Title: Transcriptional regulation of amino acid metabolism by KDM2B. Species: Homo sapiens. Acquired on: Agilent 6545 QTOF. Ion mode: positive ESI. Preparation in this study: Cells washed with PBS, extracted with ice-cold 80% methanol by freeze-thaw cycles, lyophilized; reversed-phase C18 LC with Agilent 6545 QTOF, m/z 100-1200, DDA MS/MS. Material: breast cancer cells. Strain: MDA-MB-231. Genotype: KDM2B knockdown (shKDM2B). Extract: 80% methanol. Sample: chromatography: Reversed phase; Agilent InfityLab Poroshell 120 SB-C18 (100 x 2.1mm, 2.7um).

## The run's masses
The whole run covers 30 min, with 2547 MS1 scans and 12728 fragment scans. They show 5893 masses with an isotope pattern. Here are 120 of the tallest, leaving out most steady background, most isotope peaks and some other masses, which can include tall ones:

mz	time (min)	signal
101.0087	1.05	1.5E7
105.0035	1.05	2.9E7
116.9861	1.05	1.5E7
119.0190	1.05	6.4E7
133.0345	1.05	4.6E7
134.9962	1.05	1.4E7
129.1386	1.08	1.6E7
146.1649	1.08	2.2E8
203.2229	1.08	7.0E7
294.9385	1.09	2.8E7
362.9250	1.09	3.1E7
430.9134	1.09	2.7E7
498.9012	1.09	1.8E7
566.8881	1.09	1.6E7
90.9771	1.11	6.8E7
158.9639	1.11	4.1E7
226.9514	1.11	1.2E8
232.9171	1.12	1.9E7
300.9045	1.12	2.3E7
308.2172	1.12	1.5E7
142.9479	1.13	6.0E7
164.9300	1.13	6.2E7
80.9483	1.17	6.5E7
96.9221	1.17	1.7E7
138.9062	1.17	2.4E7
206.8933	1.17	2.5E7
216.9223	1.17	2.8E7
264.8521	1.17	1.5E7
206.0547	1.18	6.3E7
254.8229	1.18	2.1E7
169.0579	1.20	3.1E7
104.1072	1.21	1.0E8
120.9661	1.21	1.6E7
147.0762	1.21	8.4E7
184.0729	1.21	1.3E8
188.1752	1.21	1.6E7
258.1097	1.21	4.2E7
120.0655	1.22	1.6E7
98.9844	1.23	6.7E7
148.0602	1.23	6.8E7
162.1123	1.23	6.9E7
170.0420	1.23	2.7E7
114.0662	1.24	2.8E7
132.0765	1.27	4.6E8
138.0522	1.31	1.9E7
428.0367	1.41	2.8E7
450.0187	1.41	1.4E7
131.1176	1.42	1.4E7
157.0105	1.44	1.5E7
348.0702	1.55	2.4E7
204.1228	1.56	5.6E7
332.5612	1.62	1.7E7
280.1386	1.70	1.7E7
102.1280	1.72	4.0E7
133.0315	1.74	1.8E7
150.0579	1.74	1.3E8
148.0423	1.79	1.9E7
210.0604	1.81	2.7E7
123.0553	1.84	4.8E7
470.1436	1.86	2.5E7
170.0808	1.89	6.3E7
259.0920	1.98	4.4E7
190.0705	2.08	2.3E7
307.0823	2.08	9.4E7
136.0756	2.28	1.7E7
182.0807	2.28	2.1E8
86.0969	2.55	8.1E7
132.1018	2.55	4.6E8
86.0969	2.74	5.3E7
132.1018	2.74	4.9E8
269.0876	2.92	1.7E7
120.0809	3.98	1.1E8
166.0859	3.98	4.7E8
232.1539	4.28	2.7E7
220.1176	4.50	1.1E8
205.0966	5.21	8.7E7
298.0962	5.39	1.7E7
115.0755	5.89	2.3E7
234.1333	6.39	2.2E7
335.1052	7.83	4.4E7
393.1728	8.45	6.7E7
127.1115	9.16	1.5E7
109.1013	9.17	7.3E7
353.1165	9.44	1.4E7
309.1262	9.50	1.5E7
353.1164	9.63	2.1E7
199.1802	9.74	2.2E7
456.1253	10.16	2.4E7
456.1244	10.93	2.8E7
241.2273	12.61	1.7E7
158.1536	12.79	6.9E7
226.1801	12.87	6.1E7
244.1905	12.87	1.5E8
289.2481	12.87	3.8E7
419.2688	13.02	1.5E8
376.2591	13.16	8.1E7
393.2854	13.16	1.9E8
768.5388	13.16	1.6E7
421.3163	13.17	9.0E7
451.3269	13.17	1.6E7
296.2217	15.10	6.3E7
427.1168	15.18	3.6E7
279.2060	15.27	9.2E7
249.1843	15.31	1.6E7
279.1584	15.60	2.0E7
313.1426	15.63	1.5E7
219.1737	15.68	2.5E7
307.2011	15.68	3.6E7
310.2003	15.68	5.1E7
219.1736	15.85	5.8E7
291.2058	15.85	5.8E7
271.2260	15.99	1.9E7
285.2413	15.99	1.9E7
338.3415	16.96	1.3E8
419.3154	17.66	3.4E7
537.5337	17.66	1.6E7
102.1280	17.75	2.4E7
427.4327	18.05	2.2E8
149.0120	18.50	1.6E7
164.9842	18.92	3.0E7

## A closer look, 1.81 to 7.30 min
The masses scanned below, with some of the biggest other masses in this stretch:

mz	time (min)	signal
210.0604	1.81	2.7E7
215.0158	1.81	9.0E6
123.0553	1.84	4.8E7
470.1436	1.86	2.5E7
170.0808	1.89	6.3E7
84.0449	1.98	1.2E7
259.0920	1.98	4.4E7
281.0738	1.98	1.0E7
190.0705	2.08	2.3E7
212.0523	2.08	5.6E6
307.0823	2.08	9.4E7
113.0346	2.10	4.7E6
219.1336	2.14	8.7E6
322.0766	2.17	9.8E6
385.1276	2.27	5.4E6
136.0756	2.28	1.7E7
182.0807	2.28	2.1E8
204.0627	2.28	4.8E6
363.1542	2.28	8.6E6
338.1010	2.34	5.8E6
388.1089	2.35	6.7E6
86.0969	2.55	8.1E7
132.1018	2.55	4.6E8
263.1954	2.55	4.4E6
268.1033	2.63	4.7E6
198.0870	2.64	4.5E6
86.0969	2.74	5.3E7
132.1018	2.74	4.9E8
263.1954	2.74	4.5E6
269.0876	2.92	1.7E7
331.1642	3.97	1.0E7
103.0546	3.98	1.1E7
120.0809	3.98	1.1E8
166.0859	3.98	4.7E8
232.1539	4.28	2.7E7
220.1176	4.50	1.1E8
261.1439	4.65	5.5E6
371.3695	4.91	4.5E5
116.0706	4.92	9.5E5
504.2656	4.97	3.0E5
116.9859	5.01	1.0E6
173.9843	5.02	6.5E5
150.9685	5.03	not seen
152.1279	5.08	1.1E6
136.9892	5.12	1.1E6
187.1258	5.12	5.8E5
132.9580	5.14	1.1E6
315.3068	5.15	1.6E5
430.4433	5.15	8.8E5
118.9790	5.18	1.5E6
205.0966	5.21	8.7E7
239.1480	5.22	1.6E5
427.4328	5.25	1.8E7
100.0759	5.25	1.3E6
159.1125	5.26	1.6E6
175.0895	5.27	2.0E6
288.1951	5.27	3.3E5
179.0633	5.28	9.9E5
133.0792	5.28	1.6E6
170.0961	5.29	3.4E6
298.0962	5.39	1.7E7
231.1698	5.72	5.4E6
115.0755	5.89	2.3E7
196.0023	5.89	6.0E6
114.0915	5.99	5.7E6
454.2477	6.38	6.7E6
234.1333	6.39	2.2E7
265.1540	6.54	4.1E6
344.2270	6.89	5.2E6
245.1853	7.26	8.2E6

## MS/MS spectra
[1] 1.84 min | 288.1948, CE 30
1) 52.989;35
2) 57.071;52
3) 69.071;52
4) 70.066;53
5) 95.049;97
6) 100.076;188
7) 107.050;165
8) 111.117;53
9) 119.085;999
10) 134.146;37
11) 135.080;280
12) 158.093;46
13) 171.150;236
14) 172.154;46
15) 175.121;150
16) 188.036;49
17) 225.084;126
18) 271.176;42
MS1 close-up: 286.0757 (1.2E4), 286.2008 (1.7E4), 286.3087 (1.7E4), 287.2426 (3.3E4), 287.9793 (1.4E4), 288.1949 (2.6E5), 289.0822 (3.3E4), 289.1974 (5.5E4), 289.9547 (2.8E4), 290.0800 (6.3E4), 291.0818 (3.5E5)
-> Ion C18H26NO2+, likely [M+NH4]+ of C18H22O2; structure open. (p = 0.96). Class: Benzene and substituted derivatives.
Peak formulas, by exact mass:
  57.071 C4H9+
  69.071 C5H9+
  95.049 C6H7O+ (C12H19NO lost)
  107.050 C7H7O+ (C11H19NO lost)
  111.117 C8H15+ (C10H11NO2 lost)
  119.085 C9H11+ (C9H15NO2 lost)
  135.080 C9H11O+ (C9H15NO lost)

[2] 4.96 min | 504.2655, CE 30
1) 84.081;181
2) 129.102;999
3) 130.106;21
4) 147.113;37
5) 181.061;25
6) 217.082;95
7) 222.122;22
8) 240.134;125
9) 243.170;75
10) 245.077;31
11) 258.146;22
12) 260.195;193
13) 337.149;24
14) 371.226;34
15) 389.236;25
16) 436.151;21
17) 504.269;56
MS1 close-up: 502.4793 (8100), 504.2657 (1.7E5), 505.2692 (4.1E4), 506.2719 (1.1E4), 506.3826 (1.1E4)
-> By mass alone: 129.102 C6H13N2O+, 84.081 C5H10N+. Possible markers: 84.081 (lysine or pipecolate immonium). No confident formula. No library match.

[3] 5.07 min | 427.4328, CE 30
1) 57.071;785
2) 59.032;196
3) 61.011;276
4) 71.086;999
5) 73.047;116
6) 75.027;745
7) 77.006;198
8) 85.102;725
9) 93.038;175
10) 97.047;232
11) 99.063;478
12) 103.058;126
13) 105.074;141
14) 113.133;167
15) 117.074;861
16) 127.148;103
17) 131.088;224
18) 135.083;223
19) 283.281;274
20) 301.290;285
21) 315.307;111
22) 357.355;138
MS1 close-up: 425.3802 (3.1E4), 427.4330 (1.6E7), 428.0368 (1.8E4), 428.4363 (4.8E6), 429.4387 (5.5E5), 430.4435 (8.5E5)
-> By mass alone: 113.133 C8H17+, 85.102 C6H13+. No confident formula. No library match.

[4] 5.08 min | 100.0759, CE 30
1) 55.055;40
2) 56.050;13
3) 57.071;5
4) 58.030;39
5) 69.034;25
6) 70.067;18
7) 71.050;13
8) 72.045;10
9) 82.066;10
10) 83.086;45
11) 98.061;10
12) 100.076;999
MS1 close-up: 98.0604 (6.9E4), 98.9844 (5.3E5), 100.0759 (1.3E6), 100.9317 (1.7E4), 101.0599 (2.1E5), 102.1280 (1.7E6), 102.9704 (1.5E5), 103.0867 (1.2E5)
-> Best ion formula, uncertain: C5H10NO+. (p = 0.85).
Peak formulas, by exact mass:
  55.055 C4H7+ (CH3NO lost)
  56.050 C3H6N+ (C2H4O lost)
  57.071 C4H9+ (HNCO lost)
  58.030 C2H4NO+ (C3H6 lost)
  69.034 C4H5O+ (CH5N lost)
  71.050 C4H7O+ (CH3N lost)
  72.045 C3H6NO+ (C2H4 lost)
  82.066 C5H8N+ (H2O lost)
  100.076 precursor

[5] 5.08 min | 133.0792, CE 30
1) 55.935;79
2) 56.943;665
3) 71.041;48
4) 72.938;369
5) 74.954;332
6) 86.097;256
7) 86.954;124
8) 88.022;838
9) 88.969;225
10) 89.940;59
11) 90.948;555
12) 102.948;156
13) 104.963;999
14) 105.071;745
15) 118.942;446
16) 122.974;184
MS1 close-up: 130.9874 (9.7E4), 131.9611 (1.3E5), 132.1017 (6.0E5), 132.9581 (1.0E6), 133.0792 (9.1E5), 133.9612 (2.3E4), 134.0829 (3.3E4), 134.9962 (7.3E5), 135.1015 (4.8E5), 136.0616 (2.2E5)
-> Best ion formula, uncertain: C5H13N2S+. Some main peaks are unassigned, so the spectrum may be mixed. The spectrum may be mixed.

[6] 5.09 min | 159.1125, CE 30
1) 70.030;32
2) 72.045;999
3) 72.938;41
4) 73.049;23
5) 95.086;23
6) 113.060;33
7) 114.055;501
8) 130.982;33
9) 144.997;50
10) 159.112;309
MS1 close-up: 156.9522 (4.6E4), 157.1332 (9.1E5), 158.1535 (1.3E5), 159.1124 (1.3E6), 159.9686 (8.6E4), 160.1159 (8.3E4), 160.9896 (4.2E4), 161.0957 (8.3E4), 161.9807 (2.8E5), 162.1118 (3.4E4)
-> [M+H]+ of C7H14N2O2; a weak lead is N,N-dimethylmorpholine-4-carboxamide, CN(C)C(=O)N1CCOCC1 or something close to it. (p = 0.51).
Peak formulas, by exact mass:
  72.045 C3H6NO+ (C4H9NO lost)
  114.055 C5H8NO2+ (C2H7N lost)
  159.112 precursor
Possible structures for C7H14N2O2 [M+H]+ (probability):
  N,N-dimethylmorpholine-4-carboxamide, CN(C)C(=O)N1CCOCC1, p=0.40
  something else, p=0.60

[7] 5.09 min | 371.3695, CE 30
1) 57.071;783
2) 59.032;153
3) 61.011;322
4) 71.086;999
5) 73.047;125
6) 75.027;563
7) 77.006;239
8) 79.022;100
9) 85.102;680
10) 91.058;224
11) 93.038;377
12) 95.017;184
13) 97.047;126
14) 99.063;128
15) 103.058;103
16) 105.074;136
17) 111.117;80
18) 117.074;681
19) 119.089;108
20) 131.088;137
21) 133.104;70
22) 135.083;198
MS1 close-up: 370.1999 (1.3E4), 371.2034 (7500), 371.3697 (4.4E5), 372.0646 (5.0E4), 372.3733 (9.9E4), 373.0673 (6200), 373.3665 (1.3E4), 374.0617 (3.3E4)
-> By mass alone: 111.117 C8H15+, 85.102 C6H13+, 71.086 C5H11+. No confident formula. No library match.

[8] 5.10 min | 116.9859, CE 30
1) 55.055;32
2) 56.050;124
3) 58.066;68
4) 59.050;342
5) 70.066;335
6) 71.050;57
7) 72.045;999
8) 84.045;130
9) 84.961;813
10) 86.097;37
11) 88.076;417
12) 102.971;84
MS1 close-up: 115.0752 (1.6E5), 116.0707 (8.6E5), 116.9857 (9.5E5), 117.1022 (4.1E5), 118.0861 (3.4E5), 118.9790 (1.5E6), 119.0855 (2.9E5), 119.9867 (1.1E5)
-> Losses from the precursor: CH4O to 84.961. No confident formula. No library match.

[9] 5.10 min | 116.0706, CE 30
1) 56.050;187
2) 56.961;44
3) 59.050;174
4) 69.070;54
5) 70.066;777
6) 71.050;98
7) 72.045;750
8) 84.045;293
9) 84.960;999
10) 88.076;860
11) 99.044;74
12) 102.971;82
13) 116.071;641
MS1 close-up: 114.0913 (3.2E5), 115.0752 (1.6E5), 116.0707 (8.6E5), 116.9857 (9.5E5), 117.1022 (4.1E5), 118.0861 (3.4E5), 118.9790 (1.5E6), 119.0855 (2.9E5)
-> Ion C5H10NO2+, likely [M+H]+ of C5H9NO2; structure open. (p = 0.77).
Peak formulas, by exact mass:
  56.050 C3H6N+ (C2H4O2 lost)
  59.050 C3H7O+ (C2H3NO lost)
  70.066 C4H8N+ (CH2O2 lost)
  71.050 C4H7O+ (CH3NO lost)
  72.045 C3H6NO+ (C2H4O lost)
  84.045 C4H6NO+ (CH4O lost)
  88.076 C4H10NO+ (CO lost)
  99.044 C5H7O2+ (NH3 lost)
  116.071 precursor

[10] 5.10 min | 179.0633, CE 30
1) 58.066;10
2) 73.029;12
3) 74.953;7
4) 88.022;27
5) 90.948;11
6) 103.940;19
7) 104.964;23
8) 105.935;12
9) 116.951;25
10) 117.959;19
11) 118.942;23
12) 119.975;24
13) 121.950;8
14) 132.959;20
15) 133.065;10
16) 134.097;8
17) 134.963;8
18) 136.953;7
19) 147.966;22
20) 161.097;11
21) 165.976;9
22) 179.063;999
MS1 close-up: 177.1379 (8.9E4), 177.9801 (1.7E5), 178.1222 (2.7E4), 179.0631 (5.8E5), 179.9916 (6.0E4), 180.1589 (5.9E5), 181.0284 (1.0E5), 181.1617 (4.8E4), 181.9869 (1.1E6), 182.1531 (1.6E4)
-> Reads as inorganic or metal-containing ion. (p = 0.80)

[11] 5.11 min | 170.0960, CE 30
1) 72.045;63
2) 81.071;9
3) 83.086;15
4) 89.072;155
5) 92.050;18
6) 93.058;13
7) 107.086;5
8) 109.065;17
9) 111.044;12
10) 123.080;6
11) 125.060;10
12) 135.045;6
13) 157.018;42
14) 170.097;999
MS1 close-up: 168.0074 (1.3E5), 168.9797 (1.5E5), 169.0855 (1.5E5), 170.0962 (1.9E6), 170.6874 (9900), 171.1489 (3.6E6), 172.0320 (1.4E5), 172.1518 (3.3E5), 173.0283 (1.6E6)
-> The ion is C12H12N+.

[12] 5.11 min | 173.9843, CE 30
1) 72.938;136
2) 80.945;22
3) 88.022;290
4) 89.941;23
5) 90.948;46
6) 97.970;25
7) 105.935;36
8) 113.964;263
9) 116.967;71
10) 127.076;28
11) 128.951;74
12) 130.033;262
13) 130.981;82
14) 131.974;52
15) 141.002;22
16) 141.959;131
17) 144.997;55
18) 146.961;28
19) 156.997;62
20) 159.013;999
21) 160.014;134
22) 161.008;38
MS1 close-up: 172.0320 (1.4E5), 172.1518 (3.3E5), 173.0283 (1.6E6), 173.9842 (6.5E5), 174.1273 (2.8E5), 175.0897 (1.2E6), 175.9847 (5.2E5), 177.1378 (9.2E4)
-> Reads as inorganic or metal-containing ion. (p = 0.80)

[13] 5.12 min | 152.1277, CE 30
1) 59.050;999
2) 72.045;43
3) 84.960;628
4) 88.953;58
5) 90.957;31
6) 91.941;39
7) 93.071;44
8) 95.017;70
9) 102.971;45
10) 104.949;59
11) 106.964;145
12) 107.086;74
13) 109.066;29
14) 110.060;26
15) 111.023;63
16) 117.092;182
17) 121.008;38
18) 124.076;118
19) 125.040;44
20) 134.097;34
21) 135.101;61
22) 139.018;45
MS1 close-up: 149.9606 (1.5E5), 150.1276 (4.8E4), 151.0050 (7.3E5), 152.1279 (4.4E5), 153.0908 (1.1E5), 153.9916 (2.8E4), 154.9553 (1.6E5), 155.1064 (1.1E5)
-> Best ion formula, uncertain: C6H18NO3+. Another ion of the same compound would help confirm this. (p = 0.90).
Peak formulas, by exact mass:
  59.050 C3H7O+
  117.092 C6H13O2+ (H2O + NH3 lost)
  135.101 C6H15O3+ (NH3 lost)

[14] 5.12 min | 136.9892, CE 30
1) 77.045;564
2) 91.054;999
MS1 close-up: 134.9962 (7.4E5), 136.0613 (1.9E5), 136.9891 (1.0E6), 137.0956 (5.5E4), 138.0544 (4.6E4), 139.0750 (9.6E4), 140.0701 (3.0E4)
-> Probably not a sample metabolite as such: iron adduct ion, FeC2H9O3+. This scan alone may not settle the call. (p = 0.95)

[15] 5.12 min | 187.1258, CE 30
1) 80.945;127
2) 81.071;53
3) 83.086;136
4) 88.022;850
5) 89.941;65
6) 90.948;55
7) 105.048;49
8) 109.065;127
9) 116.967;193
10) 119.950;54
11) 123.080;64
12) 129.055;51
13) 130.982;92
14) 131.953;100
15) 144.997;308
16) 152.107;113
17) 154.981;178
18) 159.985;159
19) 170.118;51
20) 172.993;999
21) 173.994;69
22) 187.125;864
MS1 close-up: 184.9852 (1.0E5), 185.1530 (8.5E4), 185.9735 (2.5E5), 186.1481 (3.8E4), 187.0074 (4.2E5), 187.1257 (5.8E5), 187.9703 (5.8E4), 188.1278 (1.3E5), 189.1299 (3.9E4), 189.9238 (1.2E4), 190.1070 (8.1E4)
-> By mass alone: 83.086 C6H11+. No confident formula. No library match.

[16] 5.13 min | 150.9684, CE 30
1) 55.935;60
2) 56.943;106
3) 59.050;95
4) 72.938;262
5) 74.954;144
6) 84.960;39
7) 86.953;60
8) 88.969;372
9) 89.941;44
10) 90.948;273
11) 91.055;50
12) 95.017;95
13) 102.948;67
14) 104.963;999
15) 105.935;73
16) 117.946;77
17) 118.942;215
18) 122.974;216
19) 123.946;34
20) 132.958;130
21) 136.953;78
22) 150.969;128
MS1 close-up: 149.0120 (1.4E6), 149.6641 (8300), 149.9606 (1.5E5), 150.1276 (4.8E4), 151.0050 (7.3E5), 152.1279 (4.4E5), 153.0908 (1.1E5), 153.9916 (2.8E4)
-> Reads as inorganic or metal-containing ion. (p = 0.80)

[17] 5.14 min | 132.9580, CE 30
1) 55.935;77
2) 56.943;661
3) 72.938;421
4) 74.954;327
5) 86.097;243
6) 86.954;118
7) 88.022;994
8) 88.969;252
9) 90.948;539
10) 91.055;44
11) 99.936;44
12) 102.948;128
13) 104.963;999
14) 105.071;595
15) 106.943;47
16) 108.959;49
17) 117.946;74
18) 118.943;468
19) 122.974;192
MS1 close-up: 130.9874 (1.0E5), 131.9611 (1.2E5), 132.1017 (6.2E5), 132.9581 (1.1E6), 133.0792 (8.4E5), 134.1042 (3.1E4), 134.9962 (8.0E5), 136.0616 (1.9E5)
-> Reads as inorganic or metal-containing ion. (p = 0.80)

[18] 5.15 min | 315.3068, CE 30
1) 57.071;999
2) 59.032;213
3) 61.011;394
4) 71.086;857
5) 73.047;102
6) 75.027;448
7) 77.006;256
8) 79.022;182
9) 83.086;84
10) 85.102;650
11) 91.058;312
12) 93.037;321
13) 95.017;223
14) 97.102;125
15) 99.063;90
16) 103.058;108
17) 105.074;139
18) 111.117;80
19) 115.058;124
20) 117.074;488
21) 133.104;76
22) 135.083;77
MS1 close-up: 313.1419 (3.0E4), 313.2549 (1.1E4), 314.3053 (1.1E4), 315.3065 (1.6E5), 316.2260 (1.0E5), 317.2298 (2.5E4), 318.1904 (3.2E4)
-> By mass alone: 97.102 C7H13+, 85.102 C6H13+, 83.086 C6H11+, 71.086 C5H11+. No confident formula. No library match.

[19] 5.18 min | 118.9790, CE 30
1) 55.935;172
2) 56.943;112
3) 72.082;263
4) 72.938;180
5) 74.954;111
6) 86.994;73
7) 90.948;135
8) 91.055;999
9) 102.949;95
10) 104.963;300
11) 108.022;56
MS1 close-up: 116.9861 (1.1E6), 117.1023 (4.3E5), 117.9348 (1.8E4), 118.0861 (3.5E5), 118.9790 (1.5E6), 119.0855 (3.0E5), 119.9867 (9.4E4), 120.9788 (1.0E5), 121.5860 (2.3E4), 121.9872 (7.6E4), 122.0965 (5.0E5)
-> Reads as inorganic or metal-containing ion. This scan alone may not settle the call. (p = 0.78)

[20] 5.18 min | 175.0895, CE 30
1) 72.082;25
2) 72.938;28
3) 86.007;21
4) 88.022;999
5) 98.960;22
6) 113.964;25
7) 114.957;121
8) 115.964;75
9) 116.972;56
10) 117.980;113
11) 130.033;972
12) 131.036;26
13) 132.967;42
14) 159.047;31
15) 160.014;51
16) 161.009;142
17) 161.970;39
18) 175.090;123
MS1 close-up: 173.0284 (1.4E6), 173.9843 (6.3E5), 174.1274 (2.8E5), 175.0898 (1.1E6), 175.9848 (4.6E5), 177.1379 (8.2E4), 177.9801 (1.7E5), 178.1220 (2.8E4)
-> Ion C7H15N2OS+, likely [M+H]+ of C7H14N2OS; structure open. (p = 0.89).
Peak formulas, by exact mass:
  88.022 C3H6NS+ (C4H9NO lost)
  130.033 C5H8NOS+ (C2H7N lost)
  175.090 precursor
Possible structures for C7H14N2OS [M+H]+ (probability):
  N,N-dimethylmorpholine-4-carbothioamide, CN(C)C(=S)N1CCOCC1, p=0.37
  something else, p=0.63

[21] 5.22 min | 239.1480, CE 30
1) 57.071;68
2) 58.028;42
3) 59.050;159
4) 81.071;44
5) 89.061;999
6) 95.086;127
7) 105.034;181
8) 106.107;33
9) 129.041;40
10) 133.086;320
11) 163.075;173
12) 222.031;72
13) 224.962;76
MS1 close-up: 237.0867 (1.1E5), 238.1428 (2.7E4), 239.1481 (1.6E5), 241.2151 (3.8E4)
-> [M+H]+ of C10H22O6; best candidate, uncertain: pentaethylene glycol, OCCOCCOCCOCCOCCO. (p = 0.63). Class: Organooxygen compounds.
Peak formulas, by exact mass:
  57.071 C4H9+ (C6H14O6 lost)
  59.050 C3H7O+ (C7H16O5 lost)
  81.071 C6H9+
  89.061 C4H9O2+ (C6H14O4 lost)
  95.086 C7H11+
  105.034 C7H5O+
  133.086 C6H13O3+ (C4H10O3 lost)
Possible structures for C10H22O6 [M+H]+ (probability):
  pentaethylene glycol, OCCOCCOCCOCCOCCO, p=0.63
  something else, p=0.37

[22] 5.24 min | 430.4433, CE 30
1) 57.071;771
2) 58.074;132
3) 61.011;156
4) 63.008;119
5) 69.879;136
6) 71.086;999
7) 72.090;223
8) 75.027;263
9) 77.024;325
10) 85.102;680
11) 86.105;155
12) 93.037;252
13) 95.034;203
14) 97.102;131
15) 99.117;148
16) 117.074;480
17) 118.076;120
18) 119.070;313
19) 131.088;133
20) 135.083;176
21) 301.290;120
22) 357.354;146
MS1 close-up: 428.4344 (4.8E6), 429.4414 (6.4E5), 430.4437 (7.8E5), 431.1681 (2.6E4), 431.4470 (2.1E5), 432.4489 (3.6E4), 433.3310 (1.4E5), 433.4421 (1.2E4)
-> By mass alone: 119.070 C5H11O3+, 99.117 C7H15+, 97.102 C7H13+, 85.102 C6H13+, 77.024 C2H5O3+, 71.086 C5H11+. No confident formula. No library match.

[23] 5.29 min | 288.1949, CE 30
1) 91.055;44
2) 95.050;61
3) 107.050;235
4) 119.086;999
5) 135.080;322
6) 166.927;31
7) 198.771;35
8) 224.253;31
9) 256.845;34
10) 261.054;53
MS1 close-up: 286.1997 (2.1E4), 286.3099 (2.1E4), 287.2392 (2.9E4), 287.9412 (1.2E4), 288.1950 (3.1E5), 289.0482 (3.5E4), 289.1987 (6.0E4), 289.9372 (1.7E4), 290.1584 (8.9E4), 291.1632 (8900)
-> Best ion formula, uncertain: C18H26NO2+. This spectrum alone may not be enough to confirm it. (p = 0.84).
Peak formulas, by exact mass:
  91.055 C7H7+ (C11H19NO2 lost)
  95.050 C6H7O+ (C12H19NO lost)
  107.050 C7H7O+ (C11H19NO lost)
  119.086 C9H11+ (C9H15NO2 lost)
  135.080 C9H11O+ (C9H15NO lost)

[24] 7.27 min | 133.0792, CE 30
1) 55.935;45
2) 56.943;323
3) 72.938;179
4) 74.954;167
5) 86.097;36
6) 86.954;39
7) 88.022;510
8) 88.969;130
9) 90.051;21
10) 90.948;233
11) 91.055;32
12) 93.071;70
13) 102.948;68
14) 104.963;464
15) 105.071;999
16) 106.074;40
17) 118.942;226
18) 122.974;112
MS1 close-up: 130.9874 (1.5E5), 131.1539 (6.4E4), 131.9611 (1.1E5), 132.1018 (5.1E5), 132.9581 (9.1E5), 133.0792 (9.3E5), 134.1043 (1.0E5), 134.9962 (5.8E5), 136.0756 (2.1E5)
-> Best ion formula, uncertain: C5H13N2S+. Some main peaks are unassigned, so the spectrum may be mixed.

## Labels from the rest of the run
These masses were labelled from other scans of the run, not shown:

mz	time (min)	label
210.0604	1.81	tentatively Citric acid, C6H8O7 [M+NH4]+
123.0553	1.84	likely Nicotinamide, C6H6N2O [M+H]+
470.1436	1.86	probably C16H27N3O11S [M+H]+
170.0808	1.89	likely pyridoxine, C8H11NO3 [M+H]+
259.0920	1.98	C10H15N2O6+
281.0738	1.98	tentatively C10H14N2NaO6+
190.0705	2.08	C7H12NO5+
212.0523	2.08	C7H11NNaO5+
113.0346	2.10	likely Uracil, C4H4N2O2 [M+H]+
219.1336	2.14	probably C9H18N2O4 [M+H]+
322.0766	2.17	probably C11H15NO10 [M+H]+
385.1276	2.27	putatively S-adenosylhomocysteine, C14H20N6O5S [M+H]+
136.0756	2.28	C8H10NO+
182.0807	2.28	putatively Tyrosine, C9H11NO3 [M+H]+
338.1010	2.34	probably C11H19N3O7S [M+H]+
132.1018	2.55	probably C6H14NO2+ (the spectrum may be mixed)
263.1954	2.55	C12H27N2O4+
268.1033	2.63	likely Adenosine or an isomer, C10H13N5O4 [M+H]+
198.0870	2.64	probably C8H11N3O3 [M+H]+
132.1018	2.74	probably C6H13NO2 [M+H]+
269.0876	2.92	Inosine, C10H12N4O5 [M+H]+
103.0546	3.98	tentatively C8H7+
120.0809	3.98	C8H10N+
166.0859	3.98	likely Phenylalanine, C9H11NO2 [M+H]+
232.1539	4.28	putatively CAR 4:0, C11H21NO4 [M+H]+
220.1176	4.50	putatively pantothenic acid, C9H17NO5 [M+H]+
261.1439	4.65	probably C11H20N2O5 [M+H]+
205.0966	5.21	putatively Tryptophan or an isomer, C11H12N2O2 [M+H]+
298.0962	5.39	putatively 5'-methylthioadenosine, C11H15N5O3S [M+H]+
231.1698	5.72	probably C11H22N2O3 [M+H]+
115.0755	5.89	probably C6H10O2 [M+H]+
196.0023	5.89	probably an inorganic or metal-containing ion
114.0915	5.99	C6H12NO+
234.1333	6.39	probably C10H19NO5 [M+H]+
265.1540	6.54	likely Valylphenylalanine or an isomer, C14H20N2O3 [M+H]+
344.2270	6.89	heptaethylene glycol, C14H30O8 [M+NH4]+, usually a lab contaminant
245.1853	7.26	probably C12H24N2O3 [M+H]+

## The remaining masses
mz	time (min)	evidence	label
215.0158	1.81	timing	probably [M+Na]+ of the molecule that gives 210.0604 (tentatively Citric acid)
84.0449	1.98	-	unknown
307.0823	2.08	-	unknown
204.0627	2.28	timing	probably [M+Na]+ of the molecule that gives 182.0807 (putatively Tyrosine)
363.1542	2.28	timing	probably [2M+H]+ of the molecule that gives 182.0807 (putatively Tyrosine)
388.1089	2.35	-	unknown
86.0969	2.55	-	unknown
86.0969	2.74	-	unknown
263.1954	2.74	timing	probably [2M+H]+ of the molecule that gives 132.1018 (C6H13NO2)
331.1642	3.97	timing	probably [2M+H]+ of the molecule that gives 166.0859 (likely Phenylalanine)
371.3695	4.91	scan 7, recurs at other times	unknown (perhaps background, or a peak's tail)
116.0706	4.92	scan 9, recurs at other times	probably C5H9NO2 [M+H]+ (perhaps background, or a peak's tail)
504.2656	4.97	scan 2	unknown
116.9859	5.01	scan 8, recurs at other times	unknown (perhaps background, or a peak's tail)
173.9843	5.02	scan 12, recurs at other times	probably an inorganic or metal-containing ion (perhaps background, or a peak's tail)
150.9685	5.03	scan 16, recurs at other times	probably an inorganic or metal-containing ion (not in the survey scan, so doubtful) (perhaps background, or a peak's tail)
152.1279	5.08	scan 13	tentatively C6H18NO3+
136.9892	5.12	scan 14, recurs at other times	probably an iron adduct ion (perhaps background, or a peak's tail)
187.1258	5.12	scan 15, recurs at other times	unknown (perhaps background, or a peak's tail)
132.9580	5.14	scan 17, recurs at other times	probably an inorganic or metal-containing ion (perhaps background, or a peak's tail)
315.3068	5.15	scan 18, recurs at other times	unknown (perhaps background, or a peak's tail)
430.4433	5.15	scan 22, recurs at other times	unknown (perhaps background, or a peak's tail)
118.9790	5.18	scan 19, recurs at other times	probably an inorganic or metal-containing ion (perhaps background, or a peak's tail)
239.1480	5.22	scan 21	tentatively pentaethylene glycol, C10H22O6 [M+H]+, usually a lab contaminant
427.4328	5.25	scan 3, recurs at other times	unknown (perhaps background, or a peak's tail)
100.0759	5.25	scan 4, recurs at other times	tentatively C5H10NO+ (perhaps background, or a peak's tail)
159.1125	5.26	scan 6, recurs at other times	tentatively N,N-dimethylmorpholine-4-carboxamide or an isomer, C7H14N2O2 [M+H]+ (perhaps background, or a peak's tail)
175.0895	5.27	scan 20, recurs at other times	probably C7H14N2OS [M+H]+ (perhaps background, or a peak's tail)
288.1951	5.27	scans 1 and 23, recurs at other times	probably C18H22O2 [M+NH4]+ (perhaps background, or a peak's tail)
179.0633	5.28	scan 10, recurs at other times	probably an inorganic or metal-containing ion (perhaps background, or a peak's tail)
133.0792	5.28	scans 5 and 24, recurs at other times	tentatively C5H13N2S+ (the spectrum may be mixed) (perhaps background, or a peak's tail)
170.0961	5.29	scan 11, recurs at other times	probably C12H12N+ (perhaps background, or a peak's tail)
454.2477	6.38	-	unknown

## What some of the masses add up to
- At 1.81 min, 2 masses probably come from one molecule, tentatively Citric acid (C6H8O7): 210.0604 [M+NH4]+ and 215.0158 [M+Na]+.
- At 2.28 min, 3 masses probably come from one molecule, putatively Tyrosine (C9H11NO3): 182.0807 [M+H]+, 204.0627 [M+Na]+ and 363.1542 [2M+H]+.
- At 2.74 min, 2 masses probably come from one molecule, C6H13NO2: 132.1018 [M+H]+ and 263.1954 [2M+H]+.
- At 3.98 min, 2 masses probably come from one molecule, likely Phenylalanine (C9H11NO2): 166.0859 [M+H]+ and 331.1642 [2M+H]+.